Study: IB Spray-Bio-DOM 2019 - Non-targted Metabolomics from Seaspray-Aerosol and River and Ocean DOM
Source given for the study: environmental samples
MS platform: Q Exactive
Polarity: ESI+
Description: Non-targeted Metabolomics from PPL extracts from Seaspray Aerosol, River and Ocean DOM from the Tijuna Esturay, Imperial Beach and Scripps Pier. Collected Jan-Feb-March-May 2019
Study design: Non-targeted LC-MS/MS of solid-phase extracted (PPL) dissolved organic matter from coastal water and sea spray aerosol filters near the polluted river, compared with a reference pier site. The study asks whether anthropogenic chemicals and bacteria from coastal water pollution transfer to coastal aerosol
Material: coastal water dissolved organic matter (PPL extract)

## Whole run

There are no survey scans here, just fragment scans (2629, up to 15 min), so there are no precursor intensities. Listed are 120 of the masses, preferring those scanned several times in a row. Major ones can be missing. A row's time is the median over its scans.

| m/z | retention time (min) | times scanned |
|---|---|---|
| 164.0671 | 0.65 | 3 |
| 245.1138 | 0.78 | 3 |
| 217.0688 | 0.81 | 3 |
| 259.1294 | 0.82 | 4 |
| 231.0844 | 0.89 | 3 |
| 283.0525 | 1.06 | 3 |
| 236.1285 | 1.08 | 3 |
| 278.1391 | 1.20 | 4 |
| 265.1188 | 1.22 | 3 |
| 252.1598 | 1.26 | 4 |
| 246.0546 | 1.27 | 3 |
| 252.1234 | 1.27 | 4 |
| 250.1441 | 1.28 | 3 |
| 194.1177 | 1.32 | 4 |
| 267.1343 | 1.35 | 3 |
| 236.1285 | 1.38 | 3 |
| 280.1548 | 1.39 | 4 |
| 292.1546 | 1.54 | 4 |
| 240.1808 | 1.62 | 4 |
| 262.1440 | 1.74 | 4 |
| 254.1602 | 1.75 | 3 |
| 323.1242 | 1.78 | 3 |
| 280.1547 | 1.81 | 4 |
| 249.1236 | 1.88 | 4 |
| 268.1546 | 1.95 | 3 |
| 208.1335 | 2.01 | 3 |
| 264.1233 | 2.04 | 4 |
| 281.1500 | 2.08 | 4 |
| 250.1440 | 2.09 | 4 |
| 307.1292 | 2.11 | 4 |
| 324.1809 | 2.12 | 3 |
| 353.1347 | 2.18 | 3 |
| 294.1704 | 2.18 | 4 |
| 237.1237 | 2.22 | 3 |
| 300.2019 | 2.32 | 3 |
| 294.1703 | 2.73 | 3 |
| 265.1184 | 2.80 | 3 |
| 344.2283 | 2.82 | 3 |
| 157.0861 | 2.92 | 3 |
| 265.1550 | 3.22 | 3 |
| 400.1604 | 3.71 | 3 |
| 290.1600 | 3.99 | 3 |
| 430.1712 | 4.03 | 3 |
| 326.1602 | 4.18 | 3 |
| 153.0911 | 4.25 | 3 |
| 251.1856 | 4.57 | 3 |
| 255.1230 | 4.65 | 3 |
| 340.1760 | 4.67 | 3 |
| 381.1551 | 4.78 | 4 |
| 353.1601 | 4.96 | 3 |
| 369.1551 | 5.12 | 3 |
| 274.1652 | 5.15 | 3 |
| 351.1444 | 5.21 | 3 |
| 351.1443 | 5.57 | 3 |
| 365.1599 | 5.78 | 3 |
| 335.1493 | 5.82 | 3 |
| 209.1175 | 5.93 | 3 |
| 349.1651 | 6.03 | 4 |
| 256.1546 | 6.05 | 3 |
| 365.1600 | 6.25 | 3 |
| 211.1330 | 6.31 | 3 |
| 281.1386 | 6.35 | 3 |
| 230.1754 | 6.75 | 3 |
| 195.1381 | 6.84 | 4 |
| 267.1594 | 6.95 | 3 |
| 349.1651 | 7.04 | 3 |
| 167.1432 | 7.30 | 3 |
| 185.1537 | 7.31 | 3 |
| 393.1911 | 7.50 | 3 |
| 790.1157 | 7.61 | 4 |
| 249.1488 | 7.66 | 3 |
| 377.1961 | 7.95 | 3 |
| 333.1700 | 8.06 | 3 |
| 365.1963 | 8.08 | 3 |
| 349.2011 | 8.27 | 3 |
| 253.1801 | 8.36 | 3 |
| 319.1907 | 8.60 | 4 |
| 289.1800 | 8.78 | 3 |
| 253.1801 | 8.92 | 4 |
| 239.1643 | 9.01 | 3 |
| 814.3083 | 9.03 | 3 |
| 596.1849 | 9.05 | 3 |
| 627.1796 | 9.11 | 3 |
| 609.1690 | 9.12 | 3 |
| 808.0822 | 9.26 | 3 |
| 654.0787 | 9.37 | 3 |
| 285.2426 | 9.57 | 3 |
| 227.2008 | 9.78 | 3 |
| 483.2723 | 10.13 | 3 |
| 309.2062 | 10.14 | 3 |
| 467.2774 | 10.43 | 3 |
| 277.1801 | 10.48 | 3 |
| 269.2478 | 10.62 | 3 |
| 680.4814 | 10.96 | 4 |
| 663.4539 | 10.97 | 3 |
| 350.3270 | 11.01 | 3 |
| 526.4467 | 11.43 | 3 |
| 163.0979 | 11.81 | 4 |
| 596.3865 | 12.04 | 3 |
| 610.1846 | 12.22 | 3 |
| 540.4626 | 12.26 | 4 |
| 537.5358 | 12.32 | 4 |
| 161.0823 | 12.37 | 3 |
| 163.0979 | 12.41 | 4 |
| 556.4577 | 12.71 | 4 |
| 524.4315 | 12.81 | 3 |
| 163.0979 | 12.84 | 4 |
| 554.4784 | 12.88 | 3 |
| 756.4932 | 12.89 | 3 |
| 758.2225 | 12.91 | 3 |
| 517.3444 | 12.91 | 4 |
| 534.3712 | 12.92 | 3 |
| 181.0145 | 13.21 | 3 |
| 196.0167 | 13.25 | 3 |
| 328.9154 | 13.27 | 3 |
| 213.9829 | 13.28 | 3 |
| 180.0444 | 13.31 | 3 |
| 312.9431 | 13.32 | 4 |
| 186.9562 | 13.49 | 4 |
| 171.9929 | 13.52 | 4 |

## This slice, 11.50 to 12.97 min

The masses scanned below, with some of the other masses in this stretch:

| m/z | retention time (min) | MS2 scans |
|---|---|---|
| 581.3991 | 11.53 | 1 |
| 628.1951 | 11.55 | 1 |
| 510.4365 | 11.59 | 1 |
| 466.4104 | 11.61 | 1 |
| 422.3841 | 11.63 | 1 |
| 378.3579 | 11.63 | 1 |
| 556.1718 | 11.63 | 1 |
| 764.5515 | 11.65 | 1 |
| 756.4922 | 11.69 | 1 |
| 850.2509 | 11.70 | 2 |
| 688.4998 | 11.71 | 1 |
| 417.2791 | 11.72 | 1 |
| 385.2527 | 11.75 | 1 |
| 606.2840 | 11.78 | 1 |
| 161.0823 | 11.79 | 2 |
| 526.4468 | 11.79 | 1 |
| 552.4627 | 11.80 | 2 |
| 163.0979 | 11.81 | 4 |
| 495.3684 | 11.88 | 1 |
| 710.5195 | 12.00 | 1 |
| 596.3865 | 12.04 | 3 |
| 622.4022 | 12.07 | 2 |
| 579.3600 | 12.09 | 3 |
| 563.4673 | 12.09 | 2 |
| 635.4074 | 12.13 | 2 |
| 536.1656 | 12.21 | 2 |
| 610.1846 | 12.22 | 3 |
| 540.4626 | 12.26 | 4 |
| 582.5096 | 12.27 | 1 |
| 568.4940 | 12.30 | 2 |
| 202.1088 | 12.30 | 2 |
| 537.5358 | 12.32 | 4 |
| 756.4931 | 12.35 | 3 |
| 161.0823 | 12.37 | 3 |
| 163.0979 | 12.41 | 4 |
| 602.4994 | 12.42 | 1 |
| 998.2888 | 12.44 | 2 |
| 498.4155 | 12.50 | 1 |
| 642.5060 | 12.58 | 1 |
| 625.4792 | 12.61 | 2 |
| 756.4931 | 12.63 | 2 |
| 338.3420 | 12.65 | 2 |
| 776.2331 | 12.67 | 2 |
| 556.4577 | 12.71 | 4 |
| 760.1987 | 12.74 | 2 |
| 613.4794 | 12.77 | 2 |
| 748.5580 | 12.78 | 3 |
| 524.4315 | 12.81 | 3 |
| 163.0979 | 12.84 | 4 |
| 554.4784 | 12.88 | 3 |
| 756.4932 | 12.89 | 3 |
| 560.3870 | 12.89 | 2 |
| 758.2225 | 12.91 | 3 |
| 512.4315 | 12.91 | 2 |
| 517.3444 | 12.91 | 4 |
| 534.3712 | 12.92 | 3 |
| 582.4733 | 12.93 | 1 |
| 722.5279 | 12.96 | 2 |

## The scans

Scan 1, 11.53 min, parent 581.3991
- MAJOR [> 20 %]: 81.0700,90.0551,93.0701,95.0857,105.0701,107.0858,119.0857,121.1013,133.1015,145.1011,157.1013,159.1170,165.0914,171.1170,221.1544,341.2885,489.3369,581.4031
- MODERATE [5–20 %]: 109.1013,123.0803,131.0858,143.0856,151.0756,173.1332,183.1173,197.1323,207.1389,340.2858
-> C40H53O3+; most likely C40H52O3 as [M+H]+. No structure assigned. (p = 0.77).
Peak formulas, by exact mass: m/z 81.0700 C6H9+; m/z 93.0701 C7H9+; m/z 95.0857 C7H11+; m/z 105.0701 C8H9+; m/z 107.0858 C8H11+; m/z 109.1013 C8H13+; m/z 119.0857 C9H11+; m/z 131.0858 C10H11+; m/z 133.1015 C10H13+; m/z 143.0856 C11H11+; m/z 145.1011 C11H13+; m/z 151.0756 C9H11O2+; m/z 157.1013 C12H13+; m/z 159.1170 C12H15+; m/z 165.0914 C10H13O2+; m/z 171.1170 C13H15+; m/z 173.1332 C13H17+; m/z 183.1173 C14H15+; m/z 197.1323 C15H17+; m/z 207.1389 C13H19O2+; m/z 221.1544 C14H21O2+; m/z 489.3369 C33H45O3+ (C7H8 lost); m/z 581.4031 C40H53O3+ precursor

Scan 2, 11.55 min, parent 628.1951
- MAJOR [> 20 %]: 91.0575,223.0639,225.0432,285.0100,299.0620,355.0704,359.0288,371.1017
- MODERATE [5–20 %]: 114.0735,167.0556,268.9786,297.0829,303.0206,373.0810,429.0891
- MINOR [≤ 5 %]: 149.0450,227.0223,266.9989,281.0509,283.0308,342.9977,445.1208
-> Reads as siloxane background ion. (p = 0.95)

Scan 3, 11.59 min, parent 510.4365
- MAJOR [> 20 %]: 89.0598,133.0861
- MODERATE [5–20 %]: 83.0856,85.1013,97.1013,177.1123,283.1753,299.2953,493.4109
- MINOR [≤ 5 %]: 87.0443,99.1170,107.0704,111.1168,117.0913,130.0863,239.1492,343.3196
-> Tentatively CCCCCCCCCCCCCCCOCCOCCOCCOCCOCCOCCO or a related isomer (C27H56O7, [M+NH4]+). (p = 0.50). Likely class: Organooxygen compounds.
Peak formulas, by exact mass: m/z 83.0856 C6H11+; m/z 85.1013 C6H13+; m/z 97.1013 C7H13+; m/z 283.1753 C12H27O7+; m/z 493.4109 C27H57O7+ (NH3 lost)

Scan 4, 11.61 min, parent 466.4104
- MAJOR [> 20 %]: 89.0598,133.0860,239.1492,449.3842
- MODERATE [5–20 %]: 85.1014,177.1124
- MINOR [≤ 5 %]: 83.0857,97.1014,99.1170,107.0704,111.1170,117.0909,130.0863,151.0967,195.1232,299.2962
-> Tentatively CCCCCCCCCCCCCCCOCCOCCOCCOCCOCCO or a related isomer (C25H52O6, [M+NH4]+). (p = 0.54). Likely class: Organooxygen compounds.
Peak formulas, by exact mass: m/z 83.0857 C6H11+; m/z 85.1014 C6H13+; m/z 97.1014 C7H13+; m/z 151.0967 C6H15O4+; m/z 195.1232 C8H19O5+; m/z 239.1492 C10H23O6+; m/z 449.3842 C25H53O6+ (NH3 lost)

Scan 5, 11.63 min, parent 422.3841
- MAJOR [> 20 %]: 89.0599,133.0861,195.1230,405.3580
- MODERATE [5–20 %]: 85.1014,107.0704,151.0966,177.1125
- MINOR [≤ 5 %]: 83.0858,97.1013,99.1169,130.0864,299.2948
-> Tentatively 2-[2-[2-(2-pentadecoxyethoxy)ethoxy]ethoxy]ethanol, CCCCCCCCCCCCCCCOCCOCCOCCOCCO or a related isomer (C23H48O5, [M+NH4]+). (p = 0.52).
Peak formulas, by exact mass: m/z 85.1014 C6H13+; m/z 97.1013 C7H13+; m/z 107.0704 C4H11O3+; m/z 151.0966 C6H15O4+; m/z 195.1230 C8H19O5+; m/z 405.3580 C23H49O5+ (NH3 lost)

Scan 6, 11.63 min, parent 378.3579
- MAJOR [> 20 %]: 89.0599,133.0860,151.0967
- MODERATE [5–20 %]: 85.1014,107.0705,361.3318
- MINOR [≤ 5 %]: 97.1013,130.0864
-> Tentatively 2-[2-(2-pentadecoxyethoxy)ethoxy]ethanol, CCCCCCCCCCCCCCCOCCOCCOCCO or a related isomer (C21H44O4, [M+NH4]+). (p = 0.66).
Peak formulas, by exact mass: m/z 85.1014 C6H13+; m/z 107.0705 C4H11O3+; m/z 151.0967 C6H15O4+; m/z 361.3318 C21H45O4+ (NH3 lost)

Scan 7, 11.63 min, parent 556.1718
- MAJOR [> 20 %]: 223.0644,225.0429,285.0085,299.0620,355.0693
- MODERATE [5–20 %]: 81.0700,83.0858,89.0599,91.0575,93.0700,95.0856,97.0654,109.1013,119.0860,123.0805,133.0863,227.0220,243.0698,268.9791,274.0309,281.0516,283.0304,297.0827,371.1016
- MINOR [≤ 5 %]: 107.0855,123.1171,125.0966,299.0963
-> Reads as siloxane background ion. (p = 0.95)

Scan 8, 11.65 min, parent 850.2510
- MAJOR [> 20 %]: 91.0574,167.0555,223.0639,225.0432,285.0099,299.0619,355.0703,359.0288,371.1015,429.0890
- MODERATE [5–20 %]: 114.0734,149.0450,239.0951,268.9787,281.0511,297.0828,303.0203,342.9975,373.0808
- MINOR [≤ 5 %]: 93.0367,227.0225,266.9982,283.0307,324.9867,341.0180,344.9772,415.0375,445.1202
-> Reads as siloxane background ion. (p = 0.95)

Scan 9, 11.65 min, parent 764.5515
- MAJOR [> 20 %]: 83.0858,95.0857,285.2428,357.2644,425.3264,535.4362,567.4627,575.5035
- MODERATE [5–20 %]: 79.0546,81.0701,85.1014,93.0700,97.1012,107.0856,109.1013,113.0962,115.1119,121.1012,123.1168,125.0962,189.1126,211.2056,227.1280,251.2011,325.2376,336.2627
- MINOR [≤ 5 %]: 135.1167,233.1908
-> Small ions: 125.0962 C8H13O+, 123.1168 C9H15+, 115.1119 C7H15O+, 113.0962 C7H13O+, 109.1013 C8H13+, 107.0856 C8H11+, 97.1012 C7H13+, 95.0857 C7H11+, 93.0700 C7H9+, 85.1014 C6H13+, 83.0858 C6H11+, 81.0701 C6H9+, 79.0546 C6H7+.

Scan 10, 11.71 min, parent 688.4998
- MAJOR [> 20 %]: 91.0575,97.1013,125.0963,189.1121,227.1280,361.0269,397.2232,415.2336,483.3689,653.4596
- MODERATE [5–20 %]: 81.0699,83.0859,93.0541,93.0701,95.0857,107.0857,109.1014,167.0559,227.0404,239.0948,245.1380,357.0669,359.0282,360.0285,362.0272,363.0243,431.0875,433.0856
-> Ion formula probably C37H70NO10+.
Peak formulas, by exact mass: m/z 81.0699 C6H9+; m/z 83.0859 C6H11+; m/z 93.0541 C3H9O3+; m/z 93.0701 C7H9+; m/z 95.0857 C7H11+; m/z 97.1013 C7H13+; m/z 107.0857 C8H11+; m/z 109.1014 C8H13+; m/z 125.0963 C8H13O+; m/z 167.0559 C5H11O6+; m/z 189.1121 C9H17O4+; m/z 227.0404 C6H11O9+; m/z 227.1280 C12H19O4+; m/z 239.0948 C15H13NO2+•; m/z 245.1380 C12H21O5+; m/z 415.2336 C21H35O8+; m/z 483.3689 C28H51O6+

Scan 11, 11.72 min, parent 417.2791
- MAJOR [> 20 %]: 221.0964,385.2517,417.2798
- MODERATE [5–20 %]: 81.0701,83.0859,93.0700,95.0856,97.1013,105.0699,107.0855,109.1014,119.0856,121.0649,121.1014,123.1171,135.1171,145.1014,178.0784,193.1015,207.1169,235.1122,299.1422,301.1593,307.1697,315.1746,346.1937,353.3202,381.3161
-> Tentative formulas, best first: C29H37O2+ 0.74. If C29H37O2+: fragment formulas: 315.1746 C23H23O+, 307.1697 C21H23O2+, 301.1593 C22H21O+, 235.1122 C17H15O+, 221.0964 C16H13O+, 207.1169 C16H15+, 193.1015 C15H13+, 145.1014 C11H13+, 135.1171 C10H15+, 123.1171 C9H15+, 121.0649 C8H9O+, 119.0856 C9H11+, 109.1014 C8H13+, 107.0855 C8H11+, 105.0699 C8H9+, 97.1013 C7H13+, 95.0856 C7H11+, 93.0700 C7H9+, 83.0859 C6H11+, 81.0701 C6H9+.

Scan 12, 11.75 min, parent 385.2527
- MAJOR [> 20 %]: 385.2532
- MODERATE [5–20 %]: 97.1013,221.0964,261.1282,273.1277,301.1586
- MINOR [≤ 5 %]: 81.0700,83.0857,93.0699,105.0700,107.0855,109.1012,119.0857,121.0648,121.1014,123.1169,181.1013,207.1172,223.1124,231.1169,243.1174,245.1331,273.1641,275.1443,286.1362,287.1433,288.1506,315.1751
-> Formula only (level 4): ion C28H33O+; adduct uncertain.
Peak formulas, by exact mass: m/z 81.0700 C6H9+; m/z 83.0857 C6H11+; m/z 93.0699 C7H9+; m/z 97.1013 C7H13+; m/z 105.0700 C8H9+; m/z 107.0855 C8H11+; m/z 109.1012 C8H13+; m/z 119.0857 C9H11+; m/z 121.0648 C8H9O+; m/z 123.1169 C9H15+; m/z 181.1013 C14H13+; m/z 207.1172 C16H15+; m/z 221.0964 C16H13O+; m/z 223.1124 C16H15O+; m/z 231.1169 C18H15+; m/z 243.1174 C19H15+; m/z 245.1331 C19H17+; m/z 261.1282 C19H17O+; m/z 273.1277 C20H17O+; m/z 273.1641 C21H21+; m/z 275.1443 C20H19O+; m/z 286.1362 C21H18O+•; m/z 287.1433 C21H19O+ (C7H14 lost); m/z 288.1506 C21H20O+•; m/z 301.1586 C22H21O+ (C6H12 lost); m/z 315.1751 C23H23O+ (C5H10 lost); m/z 385.2532 C28H33O+ precursor

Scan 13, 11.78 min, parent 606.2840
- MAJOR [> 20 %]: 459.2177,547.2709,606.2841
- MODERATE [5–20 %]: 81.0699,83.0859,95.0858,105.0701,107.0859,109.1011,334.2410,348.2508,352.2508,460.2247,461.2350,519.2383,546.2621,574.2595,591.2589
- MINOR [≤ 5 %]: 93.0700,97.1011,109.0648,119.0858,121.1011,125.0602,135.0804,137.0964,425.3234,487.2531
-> Losses from the precursor: C2H4O2 to 546.2621. Small ions: 137.0964 C9H13O+, 135.0804 C9H11O+, 125.0602 C7H9O2+, 119.0858 C9H11+, 109.1011 C8H13+, 109.0648 C7H9O+, 107.0859 C8H11+, 105.0701 C8H9+, 97.1011 C7H13+, 95.0858 C7H11+, 93.0700 C7H9+, 83.0859 C6H11+, 81.0699 C6H9+.

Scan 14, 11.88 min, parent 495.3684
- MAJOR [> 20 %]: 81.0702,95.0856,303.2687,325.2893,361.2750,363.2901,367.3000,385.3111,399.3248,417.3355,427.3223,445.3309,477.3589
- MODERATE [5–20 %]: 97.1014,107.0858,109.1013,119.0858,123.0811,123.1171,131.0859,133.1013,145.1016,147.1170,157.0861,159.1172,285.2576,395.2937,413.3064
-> Composition C29H51O6+; not identified further. (p = 0.98).
Peak formulas, by exact mass: m/z 81.0702 C6H9+; m/z 95.0856 C7H11+; m/z 97.1014 C7H13+; m/z 107.0858 C8H11+; m/z 109.1013 C8H13+; m/z 119.0858 C9H11+; m/z 123.1171 C9H15+; m/z 131.0859 C10H11+; m/z 133.1013 C10H13+; m/z 145.1016 C11H13+; m/z 147.1170 C11H15+; m/z 157.0861 C8H13O3+; m/z 159.1172 C12H15+; m/z 285.2576 C21H33+; m/z 303.2687 C21H35O+; m/z 361.2750 C23H37O3+; m/z 363.2901 C23H39O3+; m/z 367.3000 C26H39O+; m/z 385.3111 C26H41O2+; m/z 395.2937 C27H39O2+; m/z 413.3064 C27H41O3+; m/z 417.3355 C27H45O3+ (C2H6O3 lost); m/z 427.3223 C28H43O3+; m/z 445.3309 C28H45O4+; m/z 477.3589 C29H49O5+ (H2O lost)

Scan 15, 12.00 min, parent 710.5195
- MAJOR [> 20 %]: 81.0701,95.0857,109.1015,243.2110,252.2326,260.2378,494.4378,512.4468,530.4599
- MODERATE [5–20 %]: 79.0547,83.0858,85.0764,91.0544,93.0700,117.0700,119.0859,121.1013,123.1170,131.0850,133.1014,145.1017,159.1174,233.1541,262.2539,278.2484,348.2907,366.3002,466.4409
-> A weak lead: HexCer 34:4;O3, C40H71NO9, [M+H]+. (p = 0.90).
Peak formulas, by exact mass: m/z 79.0547 C6H7+; m/z 81.0701 C6H9+; m/z 83.0858 C6H11+; m/z 91.0544 C7H7+; m/z 93.0700 C7H9+; m/z 95.0857 C7H11+; m/z 109.1015 C8H13+; m/z 117.0700 C9H9+; m/z 119.0859 C9H11+; m/z 123.1170 C9H15+; m/z 131.0850 C10H11+; m/z 133.1014 C10H13+; m/z 145.1017 C11H13+; m/z 159.1174 C12H15+; m/z 233.1541 C15H21O2+; m/z 243.2110 C18H27+; m/z 252.2326 C16H30NO+; m/z 260.2378 C18H30N+; m/z 262.2539 C18H32N+; m/z 278.2484 C18H32NO+; m/z 348.2907 C22H38NO2+; m/z 366.3002 C22H40NO3+; m/z 466.4409 C33H56N+; m/z 512.4468 C34H58NO2+

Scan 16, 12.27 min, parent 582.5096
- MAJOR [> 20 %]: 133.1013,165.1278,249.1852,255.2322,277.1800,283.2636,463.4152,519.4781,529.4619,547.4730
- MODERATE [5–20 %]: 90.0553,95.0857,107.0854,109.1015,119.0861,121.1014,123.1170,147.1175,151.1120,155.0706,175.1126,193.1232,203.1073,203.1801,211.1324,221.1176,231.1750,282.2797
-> C35H68NO5+; most likely C35H64O5 as [M+NH4]+. No structure assigned. (p = 0.87).
Peak formulas, by exact mass: m/z 95.0857 C7H11+; m/z 107.0854 C8H11+; m/z 109.1015 C8H13+; m/z 119.0861 C9H11+; m/z 123.1170 C9H15+; m/z 133.1013 C10H13+; m/z 147.1175 C11H15+; m/z 151.1120 C10H15O+; m/z 155.0706 C8H11O3+; m/z 165.1278 C11H17O+; m/z 175.1126 C12H15O+; m/z 193.1232 C12H17O2+; m/z 203.1073 C13H15O2+; m/z 203.1801 C15H23+; m/z 211.1324 C12H19O3+; m/z 221.1176 C13H17O3+; m/z 231.1750 C16H23O+; m/z 249.1852 C16H25O2+; m/z 255.2322 C16H31O2+; m/z 277.1800 C17H25O3+; m/z 282.2797 C18H36NO+; m/z 283.2636 C18H35O2+; m/z 463.4152 C30H55O3+; m/z 519.4781 C34H63O3+ (CH5NO2 lost); m/z 529.4619 C35H61O3+ (2 H2O + NH3 lost); m/z 547.4730 C35H63O4+ (H2O + NH3 lost)

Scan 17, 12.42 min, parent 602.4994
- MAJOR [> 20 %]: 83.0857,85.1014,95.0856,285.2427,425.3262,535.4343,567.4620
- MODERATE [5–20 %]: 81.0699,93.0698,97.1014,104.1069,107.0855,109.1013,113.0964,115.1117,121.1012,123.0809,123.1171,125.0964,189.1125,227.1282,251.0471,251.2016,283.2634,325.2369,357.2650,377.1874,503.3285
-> Ion formula probably C34H68NO7+.
Peak formulas, by exact mass: m/z 81.0699 C6H9+; m/z 83.0857 C6H11+; m/z 85.1014 C6H13+; m/z 93.0698 C7H9+; m/z 95.0856 C7H11+; m/z 97.1014 C7H13+; m/z 107.0855 C8H11+; m/z 109.1013 C8H13+; m/z 113.0964 C7H13O+; m/z 115.1117 C7H15O+; m/z 123.1171 C9H15+; m/z 125.0964 C8H13O+; m/z 189.1125 C9H17O4+; m/z 227.1282 C12H19O4+; m/z 251.2016 C16H27O2+; m/z 283.2634 C18H35O2+; m/z 285.2427 C17H33O3+; m/z 325.2369 C19H33O4+; m/z 357.2650 C20H37O5+; m/z 567.4620 C34H63O6+ (H2O + NH3 lost)

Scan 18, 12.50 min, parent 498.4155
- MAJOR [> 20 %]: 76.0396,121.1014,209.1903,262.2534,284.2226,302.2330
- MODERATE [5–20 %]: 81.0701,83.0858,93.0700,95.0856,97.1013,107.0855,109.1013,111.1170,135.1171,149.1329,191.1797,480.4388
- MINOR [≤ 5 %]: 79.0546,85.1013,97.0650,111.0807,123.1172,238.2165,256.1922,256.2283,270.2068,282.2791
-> Composition C29H56NO5+; not identified further. (p = 1.00). Likely class: Carboxylic acids and derivatives.
Peak formulas, by exact mass: m/z 76.0396 C2H6NO2+; m/z 81.0701 C6H9+; m/z 83.0858 C6H11+; m/z 93.0700 C7H9+; m/z 95.0856 C7H11+; m/z 97.0650 C6H9O+; m/z 97.1013 C7H13+; m/z 107.0855 C8H11+; m/z 109.1013 C8H13+; m/z 111.1170 C8H15+; m/z 123.1172 C9H15+; m/z 135.1171 C10H15+; m/z 149.1329 C11H17+; m/z 191.1797 C14H23+; m/z 209.1903 C14H25O+; m/z 238.2165 C15H28NO+; m/z 262.2534 C18H32N+; m/z 284.2226 C16H30NO3+; m/z 302.2330 C16H32NO4+

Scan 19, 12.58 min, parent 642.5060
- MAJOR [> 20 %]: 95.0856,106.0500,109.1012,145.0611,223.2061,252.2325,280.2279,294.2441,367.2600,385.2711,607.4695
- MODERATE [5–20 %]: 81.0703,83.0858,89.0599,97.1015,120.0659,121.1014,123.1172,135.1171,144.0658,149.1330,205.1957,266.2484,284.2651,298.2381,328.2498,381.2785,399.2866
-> Composition C35H68N3O7+; not identified further. Another ion of the same compound would help confirm this. (p = 0.92).
Peak formulas, by exact mass: m/z 81.0703 C6H9+; m/z 83.0858 C6H11+; m/z 95.0856 C7H11+; m/z 97.1015 C7H13+; m/z 106.0500 C3H8NO3+; m/z 109.1012 C8H13+; m/z 120.0659 C4H10NO3+; m/z 123.1172 C9H15+; m/z 135.1171 C10H15+; m/z 144.0658 C6H10NO3+; m/z 145.0611 C5H9N2O3+; m/z 149.1330 C11H17+; m/z 205.1957 C15H25+; m/z 223.2061 C15H27O+; m/z 252.2325 C16H30NO+; m/z 266.2484 C17H32NO+; m/z 280.2279 C17H30NO2+; m/z 298.2381 C17H32NO3+; m/z 367.2600 C20H35N2O4+; m/z 385.2711 C20H37N2O5+; m/z 399.2866 C21H39N2O5+; m/z 607.4695 C35H63N2O6+ (H2O + NH3 lost)

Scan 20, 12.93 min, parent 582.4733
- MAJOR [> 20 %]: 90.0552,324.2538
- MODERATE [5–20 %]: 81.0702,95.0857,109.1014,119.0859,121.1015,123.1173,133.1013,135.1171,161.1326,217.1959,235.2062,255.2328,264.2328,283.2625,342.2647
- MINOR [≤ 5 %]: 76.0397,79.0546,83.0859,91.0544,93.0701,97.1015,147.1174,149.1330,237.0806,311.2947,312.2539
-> Composition C34H64NO6+; not identified further. (p = 0.97). Likely class: Carboxylic acids and derivatives.
Peak formulas, by exact mass: m/z 81.0702 C6H9+; m/z 90.0552 C3H8NO2+; m/z 95.0857 C7H11+; m/z 97.1015 C7H13+; m/z 109.1014 C8H13+; m/z 119.0859 C9H11+; m/z 123.1173 C9H15+; m/z 133.1013 C10H13+; m/z 135.1171 C10H15+; m/z 161.1326 C12H17+; m/z 217.1959 C16H25+; m/z 235.2062 C16H27O+; m/z 255.2328 C16H31O2+; m/z 264.2328 C17H30NO+; m/z 283.2625 C18H35O2+; m/z 312.2539 C18H34NO3+; m/z 324.2538 C19H34NO3+; m/z 342.2647 C19H36NO4+

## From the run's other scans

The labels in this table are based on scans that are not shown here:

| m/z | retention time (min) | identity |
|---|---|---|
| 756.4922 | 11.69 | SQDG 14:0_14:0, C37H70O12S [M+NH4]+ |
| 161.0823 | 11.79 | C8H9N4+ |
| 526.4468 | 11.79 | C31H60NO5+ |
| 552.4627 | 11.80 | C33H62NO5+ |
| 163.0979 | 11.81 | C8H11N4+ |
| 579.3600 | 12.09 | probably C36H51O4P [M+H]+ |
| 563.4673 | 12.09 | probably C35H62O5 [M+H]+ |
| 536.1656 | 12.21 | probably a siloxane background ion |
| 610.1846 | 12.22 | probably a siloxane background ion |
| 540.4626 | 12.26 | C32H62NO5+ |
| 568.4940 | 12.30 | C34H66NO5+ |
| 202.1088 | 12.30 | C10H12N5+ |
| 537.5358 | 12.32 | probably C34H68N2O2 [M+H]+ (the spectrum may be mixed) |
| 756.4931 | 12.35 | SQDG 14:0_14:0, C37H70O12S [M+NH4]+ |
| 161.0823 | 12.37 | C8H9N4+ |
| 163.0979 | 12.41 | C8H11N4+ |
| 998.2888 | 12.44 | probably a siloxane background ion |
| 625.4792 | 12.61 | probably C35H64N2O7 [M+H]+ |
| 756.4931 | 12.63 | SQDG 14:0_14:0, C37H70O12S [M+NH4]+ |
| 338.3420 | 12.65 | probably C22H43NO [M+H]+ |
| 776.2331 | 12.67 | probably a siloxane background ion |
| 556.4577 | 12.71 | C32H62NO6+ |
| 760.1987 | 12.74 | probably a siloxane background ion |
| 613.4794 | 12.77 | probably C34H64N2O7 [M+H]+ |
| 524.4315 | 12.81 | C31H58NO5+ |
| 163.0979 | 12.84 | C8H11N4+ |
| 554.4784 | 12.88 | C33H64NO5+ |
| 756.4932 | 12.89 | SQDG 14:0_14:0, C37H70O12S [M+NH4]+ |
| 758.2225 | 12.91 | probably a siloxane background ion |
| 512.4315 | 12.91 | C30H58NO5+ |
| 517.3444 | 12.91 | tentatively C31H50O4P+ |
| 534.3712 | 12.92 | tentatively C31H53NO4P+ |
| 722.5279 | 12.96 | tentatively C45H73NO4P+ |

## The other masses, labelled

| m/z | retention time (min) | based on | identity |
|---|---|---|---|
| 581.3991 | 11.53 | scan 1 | probably C40H52O3 [M+H]+ |
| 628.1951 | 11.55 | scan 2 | probably a siloxane background ion |
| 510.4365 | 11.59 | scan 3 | tentatively CCCCCCCCCCCCCCCOCCOCCOCCOCCOCCOCCO or an isomer, C27H56O7 [M+NH4]+, usually a lab contaminant |
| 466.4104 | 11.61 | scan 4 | tentatively CCCCCCCCCCCCCCCOCCOCCOCCOCCOCCO or an isomer, C25H52O6 [M+NH4]+, usually a lab contaminant |
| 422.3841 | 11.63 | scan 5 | tentatively 2-[2-[2-(2-pentadecoxyethoxy)ethoxy]ethoxy]ethanol or an isomer, C23H48O5 [M+NH4]+, usually a lab contaminant |
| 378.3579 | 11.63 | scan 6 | tentatively 2-[2-(2-pentadecoxyethoxy)ethoxy]ethanol or an isomer, C21H44O4 [M+NH4]+, usually a lab contaminant |
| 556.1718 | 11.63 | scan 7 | probably a siloxane background ion |
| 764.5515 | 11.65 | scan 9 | unassigned |
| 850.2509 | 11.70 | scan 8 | probably a siloxane background ion |
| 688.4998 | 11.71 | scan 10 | tentatively C37H70NO10+ |
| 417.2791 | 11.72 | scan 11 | unassigned |
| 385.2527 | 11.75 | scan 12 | C28H33O+ |
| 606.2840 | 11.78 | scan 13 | unassigned |
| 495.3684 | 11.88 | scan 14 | C29H51O6+ |
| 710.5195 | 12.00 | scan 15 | tentatively HexCer 34:4;O3, C40H71NO9 [M+H]+ |
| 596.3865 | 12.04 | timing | probably [M+NH4]+ of the molecule that gives 579.3600 (C36H51O4P) |
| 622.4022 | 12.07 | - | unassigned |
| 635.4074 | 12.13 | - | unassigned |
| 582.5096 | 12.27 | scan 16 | probably C35H64O5 [M+NH4]+ |
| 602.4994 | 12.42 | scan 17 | tentatively C34H68NO7+ |
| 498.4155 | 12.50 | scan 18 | C29H56NO5+ |
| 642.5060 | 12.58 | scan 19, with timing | probably [M+NH4]+ of the molecule that gives 625.4792 (C35H64N2O7) |
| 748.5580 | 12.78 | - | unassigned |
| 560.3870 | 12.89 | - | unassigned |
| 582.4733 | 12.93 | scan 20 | C34H64NO6+ |

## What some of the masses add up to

- At 12.09 min, 2 masses probably come from one molecule, C36H51O4P: 579.3600 [M+H]+ and 596.3865 [M+NH4]+.
- At 12.61 min, 2 masses probably come from one molecule, C35H64N2O7: 625.4792 [M+H]+ and 642.5060 [M+NH4]+.